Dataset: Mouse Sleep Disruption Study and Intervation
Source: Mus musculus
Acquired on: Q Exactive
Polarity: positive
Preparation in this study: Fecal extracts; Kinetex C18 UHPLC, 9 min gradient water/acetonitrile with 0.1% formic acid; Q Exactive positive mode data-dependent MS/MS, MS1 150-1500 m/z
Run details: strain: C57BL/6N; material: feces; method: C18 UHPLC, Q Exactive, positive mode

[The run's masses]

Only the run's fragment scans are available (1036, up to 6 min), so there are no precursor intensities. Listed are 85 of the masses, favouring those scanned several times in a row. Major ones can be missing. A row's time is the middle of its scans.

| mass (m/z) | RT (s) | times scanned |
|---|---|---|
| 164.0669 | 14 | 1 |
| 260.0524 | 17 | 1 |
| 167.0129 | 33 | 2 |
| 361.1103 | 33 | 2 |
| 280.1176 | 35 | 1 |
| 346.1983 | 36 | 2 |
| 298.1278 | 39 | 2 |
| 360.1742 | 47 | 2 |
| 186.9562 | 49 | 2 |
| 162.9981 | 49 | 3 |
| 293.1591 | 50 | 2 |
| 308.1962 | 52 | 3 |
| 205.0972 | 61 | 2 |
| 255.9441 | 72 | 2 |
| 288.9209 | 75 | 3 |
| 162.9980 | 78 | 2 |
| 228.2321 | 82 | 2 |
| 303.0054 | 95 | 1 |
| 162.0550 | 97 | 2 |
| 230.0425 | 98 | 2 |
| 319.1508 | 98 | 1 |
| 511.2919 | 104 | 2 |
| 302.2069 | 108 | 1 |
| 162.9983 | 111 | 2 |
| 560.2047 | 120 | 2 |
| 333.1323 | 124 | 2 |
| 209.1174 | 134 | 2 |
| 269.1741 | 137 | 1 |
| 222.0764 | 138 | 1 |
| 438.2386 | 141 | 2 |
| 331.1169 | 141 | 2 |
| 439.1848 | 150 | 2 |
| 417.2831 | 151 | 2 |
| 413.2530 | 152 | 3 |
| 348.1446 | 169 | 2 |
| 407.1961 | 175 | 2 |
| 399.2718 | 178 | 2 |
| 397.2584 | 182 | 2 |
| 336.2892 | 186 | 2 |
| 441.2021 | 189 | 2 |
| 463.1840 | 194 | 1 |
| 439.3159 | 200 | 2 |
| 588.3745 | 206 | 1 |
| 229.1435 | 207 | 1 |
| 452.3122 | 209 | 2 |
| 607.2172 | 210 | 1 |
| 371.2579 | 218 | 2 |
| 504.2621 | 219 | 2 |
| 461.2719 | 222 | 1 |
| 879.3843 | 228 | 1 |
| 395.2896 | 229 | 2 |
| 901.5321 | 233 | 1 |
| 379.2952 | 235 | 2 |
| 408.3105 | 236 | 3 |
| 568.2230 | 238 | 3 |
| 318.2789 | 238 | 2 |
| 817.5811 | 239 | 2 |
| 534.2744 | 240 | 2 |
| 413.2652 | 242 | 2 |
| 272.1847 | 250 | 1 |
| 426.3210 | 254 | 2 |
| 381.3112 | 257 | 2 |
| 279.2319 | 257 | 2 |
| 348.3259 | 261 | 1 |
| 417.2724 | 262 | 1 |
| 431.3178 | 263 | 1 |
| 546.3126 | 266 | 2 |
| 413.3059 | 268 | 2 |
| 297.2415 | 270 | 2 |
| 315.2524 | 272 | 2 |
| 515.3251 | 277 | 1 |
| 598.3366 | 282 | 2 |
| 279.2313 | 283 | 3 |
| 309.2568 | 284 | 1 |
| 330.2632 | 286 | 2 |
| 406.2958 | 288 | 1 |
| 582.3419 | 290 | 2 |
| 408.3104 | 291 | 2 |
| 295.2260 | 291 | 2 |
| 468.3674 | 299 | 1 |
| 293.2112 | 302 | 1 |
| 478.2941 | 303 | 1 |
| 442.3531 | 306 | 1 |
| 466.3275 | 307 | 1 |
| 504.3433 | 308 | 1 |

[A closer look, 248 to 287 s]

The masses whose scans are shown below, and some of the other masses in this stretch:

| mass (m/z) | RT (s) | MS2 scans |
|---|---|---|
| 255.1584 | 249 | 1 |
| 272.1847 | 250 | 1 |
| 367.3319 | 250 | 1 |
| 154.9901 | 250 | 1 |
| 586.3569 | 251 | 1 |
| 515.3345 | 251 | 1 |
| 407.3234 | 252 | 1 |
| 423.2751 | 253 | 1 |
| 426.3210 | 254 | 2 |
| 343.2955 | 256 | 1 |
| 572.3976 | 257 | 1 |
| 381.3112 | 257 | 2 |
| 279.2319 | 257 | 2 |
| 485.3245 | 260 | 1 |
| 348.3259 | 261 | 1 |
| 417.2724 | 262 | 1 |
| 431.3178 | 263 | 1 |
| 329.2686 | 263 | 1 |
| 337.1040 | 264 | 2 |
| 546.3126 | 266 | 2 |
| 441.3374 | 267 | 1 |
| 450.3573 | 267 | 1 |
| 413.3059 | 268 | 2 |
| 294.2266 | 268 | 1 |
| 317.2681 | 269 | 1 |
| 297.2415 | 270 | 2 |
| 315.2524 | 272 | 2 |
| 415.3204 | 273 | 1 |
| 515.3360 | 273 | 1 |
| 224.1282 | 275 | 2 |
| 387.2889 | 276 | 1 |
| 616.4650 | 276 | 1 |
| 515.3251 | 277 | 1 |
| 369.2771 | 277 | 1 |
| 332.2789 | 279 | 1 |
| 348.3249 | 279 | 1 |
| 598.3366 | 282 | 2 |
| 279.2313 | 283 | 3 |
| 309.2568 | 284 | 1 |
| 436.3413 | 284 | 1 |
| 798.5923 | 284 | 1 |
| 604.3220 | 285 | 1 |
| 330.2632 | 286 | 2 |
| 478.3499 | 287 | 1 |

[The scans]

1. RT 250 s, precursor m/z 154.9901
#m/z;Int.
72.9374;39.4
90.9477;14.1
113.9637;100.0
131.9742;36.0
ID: Likely inorganic or metal-containing ion.

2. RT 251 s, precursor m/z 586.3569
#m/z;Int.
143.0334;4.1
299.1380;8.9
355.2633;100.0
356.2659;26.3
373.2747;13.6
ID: Ion C30H52NO10+, likely [M+NH4]+ of C30H48O10; structure open. Much of the strong signal is not assigned to this ion.

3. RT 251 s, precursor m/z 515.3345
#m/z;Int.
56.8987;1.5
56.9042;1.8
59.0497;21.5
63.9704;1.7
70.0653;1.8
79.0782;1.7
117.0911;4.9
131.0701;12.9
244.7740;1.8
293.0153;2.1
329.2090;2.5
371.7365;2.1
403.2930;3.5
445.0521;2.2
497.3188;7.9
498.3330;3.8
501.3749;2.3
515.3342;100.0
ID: Ion formula probably C31H47O6+. A better scan would help confirm this.
Peak formulas, by exact mass:
59.0497 C3H7O+
117.0911 C6H13O2+
131.0701 C6H11O3+
498.3330 C31H46O5+•
515.3342 precursor

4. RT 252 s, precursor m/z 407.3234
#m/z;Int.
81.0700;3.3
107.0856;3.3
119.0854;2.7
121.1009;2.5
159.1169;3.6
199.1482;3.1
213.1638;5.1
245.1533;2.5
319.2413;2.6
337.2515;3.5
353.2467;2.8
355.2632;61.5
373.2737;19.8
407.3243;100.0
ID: Ion formula C22H44N2NaO3+; adduct and structure open. This ion alone may not settle the call.

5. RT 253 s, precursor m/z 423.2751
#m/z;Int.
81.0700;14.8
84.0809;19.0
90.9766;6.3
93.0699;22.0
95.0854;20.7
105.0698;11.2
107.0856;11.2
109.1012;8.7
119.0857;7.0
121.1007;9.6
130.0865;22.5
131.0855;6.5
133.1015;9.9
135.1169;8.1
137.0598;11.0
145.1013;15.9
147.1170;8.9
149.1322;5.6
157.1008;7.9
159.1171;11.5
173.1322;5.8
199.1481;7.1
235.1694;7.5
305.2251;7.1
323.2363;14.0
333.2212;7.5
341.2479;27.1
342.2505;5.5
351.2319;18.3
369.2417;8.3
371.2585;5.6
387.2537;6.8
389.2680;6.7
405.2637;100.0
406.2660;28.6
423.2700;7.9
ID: Losses from the precursor: H2O to 405.2637. Ranked ion formulas (unconfirmed): C25H35N4O2+ 0.70. If right, neutral C25H34N4O2, [M+H]+. Assuming C25H35N4O2+: fragments: 405.2637 C25H33N4O+, 387.2537 C25H31N4+, 341.2479 C23H33O2+, 323.2363 C23H31O+, 305.2251 C23H29+, 235.1694 C15H23O2+, 199.1481 C15H19+, 173.1322 C13H17+, 159.1171 C12H15+, 157.1008 C12H13+, 149.1322 C11H17+, 147.1170 C11H15+, 145.1013 C11H13+, 137.0598 C8H9O2+, 135.1169 C10H15+, 133.1015 C10H13+, 131.0855 C10H11+, 130.0865 C6H12NO2+, 121.1007 C9H13+, 119.0857 C9H11+, 109.1012 C8H13+, 107.0856 C8H11+, 105.0698 C8H9+, 95.0854 C7H11+, 93.0699 C7H9+, 84.0809 C5H10N+, 81.0700 C6H9+.

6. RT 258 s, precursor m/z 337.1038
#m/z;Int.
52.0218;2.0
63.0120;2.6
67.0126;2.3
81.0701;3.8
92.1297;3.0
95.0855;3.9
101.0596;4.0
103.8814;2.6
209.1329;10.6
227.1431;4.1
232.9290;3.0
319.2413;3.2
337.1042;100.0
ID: Ion formula probably C18H18NaO5+. A better scan would help confirm this.

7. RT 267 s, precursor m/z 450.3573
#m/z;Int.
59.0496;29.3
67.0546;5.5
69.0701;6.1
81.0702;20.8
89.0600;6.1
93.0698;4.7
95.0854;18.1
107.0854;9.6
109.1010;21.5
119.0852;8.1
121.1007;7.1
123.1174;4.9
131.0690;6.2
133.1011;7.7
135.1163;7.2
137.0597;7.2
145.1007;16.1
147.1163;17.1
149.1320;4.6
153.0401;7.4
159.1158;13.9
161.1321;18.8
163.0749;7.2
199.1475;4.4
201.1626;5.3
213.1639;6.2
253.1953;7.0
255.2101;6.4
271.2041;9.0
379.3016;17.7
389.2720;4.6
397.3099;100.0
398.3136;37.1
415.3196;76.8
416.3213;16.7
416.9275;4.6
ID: Ion C27H48NO4+, likely [M+NH4]+ of C27H44O4; structure open. Class: Steroids and steroid derivatives.
Peak formulas, by exact mass:
59.0496 C3H7O+
67.0546 C5H7+
69.0701 C5H9+
81.0702 C6H9+
93.0698 C7H9+
95.0854 C7H11+
107.0854 C8H11+
109.1010 C8H13+
119.0852 C9H11+
121.1007 C9H13+
123.1174 C9H15+
133.1011 C10H13+
135.1163 C10H15+
137.0597 C8H9O2+
145.1007 C11H13+
147.1163 C11H15+
149.1320 C11H17+
159.1158 C12H15+
161.1321 C12H17+
163.0749 C10H11O2+
199.1475 C15H19+
201.1626 C15H21+
213.1639 C16H21+
379.3016 C27H39O+
397.3099 C27H41O2+ (loss of 2 H2O + NH3)
415.3196 C27H43O3+ (loss of H2O + NH3)
Possible structures for C27H44O4 [M+NH4]+ (probability):
0.24 3beta,7alpha-Dihydroxy-5-cholestenoate, CC(CCCC(C)C1CCC2C3C(O)C=C4CC(O)CCC4(C)C3CCC12C)C(=O)O
0.05 CC12CCC3C(C(CCCCCCCC(=O)O)CC4CC(=O)CCC43C)C1CCC2O
0.71 not listed

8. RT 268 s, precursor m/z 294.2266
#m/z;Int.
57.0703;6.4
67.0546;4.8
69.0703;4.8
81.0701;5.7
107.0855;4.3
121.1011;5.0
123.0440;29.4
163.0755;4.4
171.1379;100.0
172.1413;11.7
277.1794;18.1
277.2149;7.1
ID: Ion formula probably C14H32NO5+. A better scan would help confirm this. Much of the strong signal is not assigned to this ion.

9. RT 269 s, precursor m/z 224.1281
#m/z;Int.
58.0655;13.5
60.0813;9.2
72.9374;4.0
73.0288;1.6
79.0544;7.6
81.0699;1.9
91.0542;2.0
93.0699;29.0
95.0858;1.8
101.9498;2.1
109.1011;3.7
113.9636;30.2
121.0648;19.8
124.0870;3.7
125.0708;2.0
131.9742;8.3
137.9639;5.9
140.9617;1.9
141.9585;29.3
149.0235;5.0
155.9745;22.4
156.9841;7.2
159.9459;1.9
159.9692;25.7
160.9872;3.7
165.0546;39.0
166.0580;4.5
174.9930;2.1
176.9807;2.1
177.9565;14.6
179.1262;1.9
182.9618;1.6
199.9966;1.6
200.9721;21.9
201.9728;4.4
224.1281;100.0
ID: Ion formula C12H18NO3+; adduct and structure open.

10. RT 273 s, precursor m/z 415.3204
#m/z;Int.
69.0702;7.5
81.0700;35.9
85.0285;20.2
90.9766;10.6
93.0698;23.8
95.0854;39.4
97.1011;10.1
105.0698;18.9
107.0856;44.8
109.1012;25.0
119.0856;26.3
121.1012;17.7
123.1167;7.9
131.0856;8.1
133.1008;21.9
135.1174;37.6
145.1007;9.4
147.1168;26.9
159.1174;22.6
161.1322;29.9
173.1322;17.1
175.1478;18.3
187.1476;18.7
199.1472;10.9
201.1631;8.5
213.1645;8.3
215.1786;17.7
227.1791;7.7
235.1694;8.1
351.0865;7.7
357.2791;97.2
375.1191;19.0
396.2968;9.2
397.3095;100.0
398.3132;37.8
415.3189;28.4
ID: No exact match. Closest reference: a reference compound, CCOC(=O)CCC(C)C1CCC2C3CCC4CC(O)CCC4(C)C3CC(O)C12C ([M+H-H2O]+ 403.3207), shifted by +12.0000 (+C). Ion formula C27H43O3+. Treat the relationship as a lead only.
Peak formulas, by exact mass:
69.0702 C5H9+
81.0700 C6H9+
93.0698 C7H9+
95.0854 C7H11+
105.0698 C8H9+
107.0856 C8H11+
109.1012 C8H13+
119.0856 C9H11+
121.1012 C9H13+
123.1167 C9H15+
131.0856 C10H11+
133.1008 C10H13+
135.1174 C10H15+
145.1007 C11H13+
147.1168 C11H15+
159.1174 C12H15+
161.1322 C12H17+
173.1322 C13H17+
175.1478 C13H19+
187.1476 C14H19+
199.1472 C15H19+
201.1631 C15H21+
213.1645 C16H21+
215.1786 C16H23+
227.1791 C17H23+
235.1694 C15H23O2+
357.2791 C24H37O2+ (loss of C3H6O)
397.3095 C27H41O2+ (loss of H2O)
415.3189 precursor

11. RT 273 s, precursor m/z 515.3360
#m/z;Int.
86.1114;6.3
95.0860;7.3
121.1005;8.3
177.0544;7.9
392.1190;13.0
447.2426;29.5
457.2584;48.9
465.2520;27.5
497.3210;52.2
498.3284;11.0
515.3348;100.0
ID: Ion formula probably C31H47O6+. A better scan would help confirm this.

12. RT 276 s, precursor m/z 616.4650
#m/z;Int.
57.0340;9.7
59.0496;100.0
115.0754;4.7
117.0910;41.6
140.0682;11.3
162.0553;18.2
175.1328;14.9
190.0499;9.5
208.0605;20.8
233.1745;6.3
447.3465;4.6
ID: Ion formula C30H66NO11+; adduct and structure open. Class: Organooxygen compounds.
Peak formulas, by exact mass:
57.0340 C3H5O+
59.0496 C3H7O+
115.0754 C6H11O2+
117.0910 C6H13O2+
162.0553 C9H8NO2+
175.1328 C9H19O3+
190.0499 C10H8NO3+
208.0605 C10H10NO4+
233.1745 C12H25O4+

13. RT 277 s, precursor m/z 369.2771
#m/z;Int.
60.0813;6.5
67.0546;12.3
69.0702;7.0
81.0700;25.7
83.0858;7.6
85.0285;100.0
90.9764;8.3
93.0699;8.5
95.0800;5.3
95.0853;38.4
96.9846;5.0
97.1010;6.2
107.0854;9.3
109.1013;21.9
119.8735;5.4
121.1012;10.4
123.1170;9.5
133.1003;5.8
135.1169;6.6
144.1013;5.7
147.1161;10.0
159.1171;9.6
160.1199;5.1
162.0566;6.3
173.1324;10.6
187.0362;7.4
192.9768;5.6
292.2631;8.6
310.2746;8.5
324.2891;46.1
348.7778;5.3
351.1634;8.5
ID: Ion formula C25H37O2+; adduct and structure open.
Peak formulas, by exact mass:
67.0546 C5H7+
69.0702 C5H9+
81.0700 C6H9+
83.0858 C6H11+
85.0285 C4H5O2+
93.0699 C7H9+
95.0853 C7H11+
97.1010 C7H13+
107.0854 C8H11+
109.1013 C8H13+
121.1012 C9H13+
123.1170 C9H15+
133.1003 C10H13+
135.1169 C10H15+
147.1161 C11H15+
159.1171 C12H15+
173.1324 C13H17+

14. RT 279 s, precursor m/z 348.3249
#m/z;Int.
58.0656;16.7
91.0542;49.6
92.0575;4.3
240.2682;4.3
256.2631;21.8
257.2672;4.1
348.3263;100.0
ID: Ion C23H42NO+, likely [M]+ of C23H42NO; structure open. Class: Benzene and substituted derivatives.
Peak formulas, by exact mass:
58.0656 C3H8N+
91.0542 C7H7+
240.2682 C16H34N+
256.2631 C16H34NO+ (loss of C7H8)
348.3263 precursor
Possible structures for C23H42NO [M]+ (probability):
0.16 CCCCCCCCCCCCC(O)C[N+](C)(C)Cc1ccccc1 (in silico)
0.84 not listed

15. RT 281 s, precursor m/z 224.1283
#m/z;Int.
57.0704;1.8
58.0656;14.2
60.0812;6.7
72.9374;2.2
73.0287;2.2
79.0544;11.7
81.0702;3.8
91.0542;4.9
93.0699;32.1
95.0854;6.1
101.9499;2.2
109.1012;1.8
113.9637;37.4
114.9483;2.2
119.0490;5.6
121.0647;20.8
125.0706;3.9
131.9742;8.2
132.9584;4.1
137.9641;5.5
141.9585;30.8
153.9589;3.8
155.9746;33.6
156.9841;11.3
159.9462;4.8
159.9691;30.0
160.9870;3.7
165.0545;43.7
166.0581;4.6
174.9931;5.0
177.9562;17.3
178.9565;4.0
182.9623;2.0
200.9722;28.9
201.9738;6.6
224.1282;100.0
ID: Ion formula C12H18NO3+; adduct and structure open.

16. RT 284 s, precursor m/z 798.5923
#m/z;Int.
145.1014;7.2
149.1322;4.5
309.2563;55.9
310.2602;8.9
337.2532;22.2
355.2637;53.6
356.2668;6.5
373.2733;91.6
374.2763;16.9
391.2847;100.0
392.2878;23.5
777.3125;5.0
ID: [2M+NH4]+ of C24H38O4; a weak lead is 12-Ketolithocholic acid, CC(CCC(=O)O)C1CCC2C3CCC4CC(O)CCC4(C)C3CC(=O)C12C or something close to it. This ion alone may not settle the call.
Peak formulas, by exact mass:
145.1014 C11H13+
149.1322 C11H17+
309.2563 C23H33+
337.2532 C24H33O+
355.2637 C24H35O2+
373.2733 C24H37O3+
391.2847 C24H39O4+

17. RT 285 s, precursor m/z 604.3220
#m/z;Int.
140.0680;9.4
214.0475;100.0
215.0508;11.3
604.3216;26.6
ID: Ion C34H47NNaO7+, likely [M+Na]+ of C34H47NO7; structure open. A better scan would help confirm this.
Peak formulas, by exact mass:
140.0680 C5H11NNaO2+
214.0475 C10H9NNaO3+
604.3216 precursor
Possible structures for C34H47NO7 [M+Na]+ (probability):
0.12 CC(CCC(=O)O)C1CCC2C3C(O)CC4CC(OC(=O)CC5C(=O)Nc6ccccc65)CCC4(C)C3CC(O)C12C (in silico)
0.88 not listed

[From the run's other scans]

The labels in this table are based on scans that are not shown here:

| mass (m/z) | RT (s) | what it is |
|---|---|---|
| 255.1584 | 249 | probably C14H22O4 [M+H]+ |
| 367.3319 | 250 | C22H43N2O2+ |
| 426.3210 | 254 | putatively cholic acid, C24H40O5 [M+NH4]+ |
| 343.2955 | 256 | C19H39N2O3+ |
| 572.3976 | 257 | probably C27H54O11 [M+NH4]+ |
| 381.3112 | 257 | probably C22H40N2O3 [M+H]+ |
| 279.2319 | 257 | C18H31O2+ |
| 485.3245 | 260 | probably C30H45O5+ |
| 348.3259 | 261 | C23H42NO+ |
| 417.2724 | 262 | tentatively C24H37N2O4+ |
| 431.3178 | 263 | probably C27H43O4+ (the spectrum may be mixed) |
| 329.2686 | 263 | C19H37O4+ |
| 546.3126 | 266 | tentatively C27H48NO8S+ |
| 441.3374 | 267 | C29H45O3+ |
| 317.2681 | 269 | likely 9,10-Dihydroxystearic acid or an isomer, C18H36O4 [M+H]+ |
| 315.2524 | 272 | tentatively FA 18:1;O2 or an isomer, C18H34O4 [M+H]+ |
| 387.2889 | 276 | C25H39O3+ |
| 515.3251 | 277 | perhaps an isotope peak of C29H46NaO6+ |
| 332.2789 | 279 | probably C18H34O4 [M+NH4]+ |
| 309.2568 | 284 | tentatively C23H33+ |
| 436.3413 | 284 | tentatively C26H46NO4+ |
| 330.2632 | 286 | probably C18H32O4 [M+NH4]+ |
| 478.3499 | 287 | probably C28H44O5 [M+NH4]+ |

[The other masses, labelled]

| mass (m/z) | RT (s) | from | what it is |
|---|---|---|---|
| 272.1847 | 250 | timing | probably [M+NH4]+ of the molecule that gives 255.1584 (C14H22O4) |
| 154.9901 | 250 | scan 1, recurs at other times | probably an inorganic or metal-containing ion (perhaps background, or a peak's tail) |
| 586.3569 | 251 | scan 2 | probably C30H48O10 [M+NH4]+ (the spectrum may be mixed) |
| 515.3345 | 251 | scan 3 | tentatively C31H47O6+ |
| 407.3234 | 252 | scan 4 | probably C22H44N2NaO3+ |
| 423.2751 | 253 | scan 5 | not assigned |
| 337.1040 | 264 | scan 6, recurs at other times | tentatively C18H18NaO5+ (perhaps background, or a peak's tail) |
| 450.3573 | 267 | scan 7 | probably C27H44O4 [M+NH4]+ |
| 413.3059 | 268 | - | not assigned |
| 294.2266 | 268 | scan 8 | tentatively C14H32NO5+ (the spectrum may be mixed) |
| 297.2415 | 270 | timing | probably [M+H-H2O]+ of the molecule that gives 315.2524 (tentatively FA 18:1;O2 or an isomer) |
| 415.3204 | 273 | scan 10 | C27H43O3+ |
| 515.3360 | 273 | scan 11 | tentatively C31H47O6+ |
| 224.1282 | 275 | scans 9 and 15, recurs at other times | probably C12H18NO3+ (perhaps background, or a peak's tail) |
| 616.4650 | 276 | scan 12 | C30H66NO11+ |
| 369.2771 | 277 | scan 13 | C25H37O2+ |
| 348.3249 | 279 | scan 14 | probably C23H42NO [M]+ |
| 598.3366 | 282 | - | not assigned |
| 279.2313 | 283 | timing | probably [M+H-2H2O]+ of the molecule that gives 332.2789 (C18H34O4) |
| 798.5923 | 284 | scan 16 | tentatively 12-Ketolithocholic acid or an isomer, C24H38O4 [2M+NH4]+ |
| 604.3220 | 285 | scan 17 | probably C34H47NO7 [M+Na]+ |

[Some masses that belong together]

- At 249 s, 2 masses probably come from one molecule, C14H22O4: 255.1584 [M+H]+ and 272.1847 [M+NH4]+.
- At 272 s, 2 masses probably come from one molecule, tentatively FA 18:1;O2 or an isomer (C18H34O4): 315.2524 [M+H]+ and 297.2415 [M+H-H2O]+.
- At 279 s, 2 masses probably come from one molecule, C18H34O4: 332.2789 [M+NH4]+ and 279.2313 [M+H-2H2O]+.